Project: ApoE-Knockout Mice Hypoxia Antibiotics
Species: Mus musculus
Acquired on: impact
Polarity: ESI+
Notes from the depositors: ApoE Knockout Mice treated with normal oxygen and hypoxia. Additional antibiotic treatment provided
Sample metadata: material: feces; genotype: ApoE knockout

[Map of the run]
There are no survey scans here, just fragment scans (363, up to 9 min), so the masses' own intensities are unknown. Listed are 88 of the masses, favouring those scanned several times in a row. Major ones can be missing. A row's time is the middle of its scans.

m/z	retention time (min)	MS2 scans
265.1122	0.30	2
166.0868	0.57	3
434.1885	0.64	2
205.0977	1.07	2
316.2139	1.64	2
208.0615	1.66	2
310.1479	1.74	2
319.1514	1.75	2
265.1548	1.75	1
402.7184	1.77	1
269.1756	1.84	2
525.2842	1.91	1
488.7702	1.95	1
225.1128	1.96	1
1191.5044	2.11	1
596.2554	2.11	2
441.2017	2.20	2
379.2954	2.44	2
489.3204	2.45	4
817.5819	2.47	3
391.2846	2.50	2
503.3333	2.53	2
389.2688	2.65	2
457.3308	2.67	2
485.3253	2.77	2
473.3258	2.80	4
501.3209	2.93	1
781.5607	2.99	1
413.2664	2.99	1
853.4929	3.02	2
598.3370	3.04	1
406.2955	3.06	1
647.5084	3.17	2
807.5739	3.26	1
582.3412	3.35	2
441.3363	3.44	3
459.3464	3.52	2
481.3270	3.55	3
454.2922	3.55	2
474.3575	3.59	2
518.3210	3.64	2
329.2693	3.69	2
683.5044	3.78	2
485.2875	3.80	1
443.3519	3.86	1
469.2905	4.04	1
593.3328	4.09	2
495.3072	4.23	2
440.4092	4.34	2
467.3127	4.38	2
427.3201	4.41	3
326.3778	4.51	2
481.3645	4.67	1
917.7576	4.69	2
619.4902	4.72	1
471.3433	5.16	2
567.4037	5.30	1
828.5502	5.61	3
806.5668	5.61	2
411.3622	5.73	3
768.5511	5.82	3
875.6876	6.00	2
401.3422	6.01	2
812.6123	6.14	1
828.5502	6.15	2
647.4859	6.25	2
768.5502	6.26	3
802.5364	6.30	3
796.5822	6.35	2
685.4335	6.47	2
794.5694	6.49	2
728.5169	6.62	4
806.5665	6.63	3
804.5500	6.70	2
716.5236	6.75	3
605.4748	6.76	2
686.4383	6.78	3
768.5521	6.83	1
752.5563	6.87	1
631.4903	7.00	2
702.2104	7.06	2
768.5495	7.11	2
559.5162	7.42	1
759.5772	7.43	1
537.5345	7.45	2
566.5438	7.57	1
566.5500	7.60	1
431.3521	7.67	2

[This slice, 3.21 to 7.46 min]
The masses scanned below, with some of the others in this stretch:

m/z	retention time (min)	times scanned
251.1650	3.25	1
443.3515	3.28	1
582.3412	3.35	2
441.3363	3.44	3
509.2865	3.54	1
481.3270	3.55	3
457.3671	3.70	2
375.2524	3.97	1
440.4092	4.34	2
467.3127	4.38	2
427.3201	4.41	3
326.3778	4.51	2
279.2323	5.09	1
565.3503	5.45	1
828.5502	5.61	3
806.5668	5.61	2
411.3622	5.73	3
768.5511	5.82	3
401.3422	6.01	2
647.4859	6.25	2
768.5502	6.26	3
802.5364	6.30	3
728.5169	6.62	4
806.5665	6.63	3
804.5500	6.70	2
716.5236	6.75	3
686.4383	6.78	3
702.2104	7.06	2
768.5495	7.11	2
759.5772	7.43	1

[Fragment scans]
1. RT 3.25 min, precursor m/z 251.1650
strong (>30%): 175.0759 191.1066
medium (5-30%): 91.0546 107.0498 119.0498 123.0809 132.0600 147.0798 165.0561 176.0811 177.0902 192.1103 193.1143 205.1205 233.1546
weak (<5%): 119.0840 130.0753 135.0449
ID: Likely formula C15H22O3 ([M+H]+, ion C15H23O3+).

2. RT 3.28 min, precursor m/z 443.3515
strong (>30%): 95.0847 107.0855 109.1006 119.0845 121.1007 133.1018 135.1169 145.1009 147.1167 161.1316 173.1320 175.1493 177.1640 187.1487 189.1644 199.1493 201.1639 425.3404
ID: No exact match. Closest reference: Betulonic acid, C=C(C)C1CCC2(C(=O)O)CCC3(C)C(CCC4C5(C)CCC(=O)C(C)(C)C5CCC43C)C12 ([M+H]+ 455.3520), shifted by -12.0000 (-C). Likely C29H46O3, observed as [M+H]+. The link is tentative.

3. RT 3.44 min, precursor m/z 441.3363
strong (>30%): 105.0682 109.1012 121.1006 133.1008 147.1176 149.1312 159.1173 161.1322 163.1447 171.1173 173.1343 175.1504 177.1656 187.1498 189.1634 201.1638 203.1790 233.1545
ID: The ion is C29H45O3+.
Chance of each structure for C29H44O3 [M+H]+: 1-Norbetulonic acid, C=C(C)C1CCC2(C(=O)O)CCC3(C)C(CCC4C5(C)CC(=O)C(C)(C)C5CCC43C)C12 (14%); not listed (86%)

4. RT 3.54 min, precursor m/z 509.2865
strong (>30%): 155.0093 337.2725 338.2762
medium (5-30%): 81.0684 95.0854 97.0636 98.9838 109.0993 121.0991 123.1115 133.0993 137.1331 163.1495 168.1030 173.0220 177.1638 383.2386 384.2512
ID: Tentative composition C29H42NaO6+.

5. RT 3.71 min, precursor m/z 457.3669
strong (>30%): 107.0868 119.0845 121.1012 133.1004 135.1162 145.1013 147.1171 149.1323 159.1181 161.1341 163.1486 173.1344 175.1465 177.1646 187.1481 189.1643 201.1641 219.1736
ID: Likely formula C30H48O3 ([M+H]+, ion C30H49O3+). Class: Prenol lipids.

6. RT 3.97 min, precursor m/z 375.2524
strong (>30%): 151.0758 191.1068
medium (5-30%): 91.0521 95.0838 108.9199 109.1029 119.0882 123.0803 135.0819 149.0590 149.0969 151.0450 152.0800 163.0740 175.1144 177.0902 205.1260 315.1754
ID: The ion is C23H35O4+.

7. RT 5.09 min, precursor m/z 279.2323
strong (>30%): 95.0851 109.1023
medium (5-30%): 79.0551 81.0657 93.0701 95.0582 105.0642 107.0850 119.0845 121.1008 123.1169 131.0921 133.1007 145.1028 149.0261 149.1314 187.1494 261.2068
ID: The ion is C18H31O2+.

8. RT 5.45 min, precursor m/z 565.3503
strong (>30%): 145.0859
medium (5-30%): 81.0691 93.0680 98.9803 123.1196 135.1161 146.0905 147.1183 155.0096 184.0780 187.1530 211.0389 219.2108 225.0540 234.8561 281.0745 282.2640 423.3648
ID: Tentative composition C28H54O9P+.

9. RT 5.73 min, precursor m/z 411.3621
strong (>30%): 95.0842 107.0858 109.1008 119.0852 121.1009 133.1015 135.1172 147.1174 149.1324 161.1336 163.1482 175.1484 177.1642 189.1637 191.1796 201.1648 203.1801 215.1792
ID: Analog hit: Soyaspongenol C | CC1(C)C=CC2(C)CCC3(C)C(=CCC4C5(C)CCC(O)C(C)(CO)C5CCC43C)C2C1 | [M+H]+ | delta -30.0106 | -CH2O. Ion C29H47O+, neutral C29H46O. The scaffold is a hypothesis.

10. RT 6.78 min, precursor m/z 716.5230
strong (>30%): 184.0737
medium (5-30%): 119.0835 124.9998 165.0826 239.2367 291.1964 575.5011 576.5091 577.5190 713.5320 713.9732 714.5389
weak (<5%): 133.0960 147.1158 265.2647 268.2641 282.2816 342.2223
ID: The ion is C39H75NO8P+. Class: Glycerophospholipids.

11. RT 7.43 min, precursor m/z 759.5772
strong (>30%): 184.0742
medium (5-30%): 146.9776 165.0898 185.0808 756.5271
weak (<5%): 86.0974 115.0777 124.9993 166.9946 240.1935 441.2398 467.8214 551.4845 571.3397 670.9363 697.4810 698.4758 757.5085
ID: Likely the lipid PC 34:2 (C42H80NO8P, [M+H]+). The selected precursor is its M+1 isotope peak.

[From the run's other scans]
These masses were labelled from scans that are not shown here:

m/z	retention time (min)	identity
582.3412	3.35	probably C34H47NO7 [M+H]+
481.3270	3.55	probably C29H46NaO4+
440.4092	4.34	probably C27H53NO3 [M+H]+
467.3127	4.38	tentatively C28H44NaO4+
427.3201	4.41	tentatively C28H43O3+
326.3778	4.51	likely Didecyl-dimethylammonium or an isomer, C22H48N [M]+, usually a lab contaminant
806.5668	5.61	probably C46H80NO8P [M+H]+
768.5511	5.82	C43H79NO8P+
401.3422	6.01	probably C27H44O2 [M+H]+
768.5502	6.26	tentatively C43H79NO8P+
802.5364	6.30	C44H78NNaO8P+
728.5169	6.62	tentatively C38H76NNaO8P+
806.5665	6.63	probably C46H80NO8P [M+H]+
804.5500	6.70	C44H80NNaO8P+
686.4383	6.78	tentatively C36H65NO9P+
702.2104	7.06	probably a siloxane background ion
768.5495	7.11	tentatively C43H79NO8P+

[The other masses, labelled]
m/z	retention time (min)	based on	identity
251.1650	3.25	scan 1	probably C15H22O3 [M+H]+
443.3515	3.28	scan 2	probably C29H46O3 [M+H]+
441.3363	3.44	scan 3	C29H45O3+
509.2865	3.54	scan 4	tentatively C29H42NaO6+
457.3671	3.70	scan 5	probably C30H48O3 [M+H]+
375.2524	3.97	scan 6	C23H35O4+
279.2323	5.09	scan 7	C18H31O2+
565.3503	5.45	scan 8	tentatively C28H54O9P+
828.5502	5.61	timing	probably [M+Na]+ of the molecule that gives 806.5668 (C46H80NO8P)
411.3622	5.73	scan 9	probably C29H46O [M+H]+
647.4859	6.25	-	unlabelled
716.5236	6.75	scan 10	C39H75NO8P+
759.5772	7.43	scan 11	perhaps an isotope peak of C42H81NO8P+

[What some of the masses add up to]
- At 5.61 min, 2 masses probably come from one molecule, C46H80NO8P: 806.5668 [M+H]+ and 828.5502 [M+Na]+.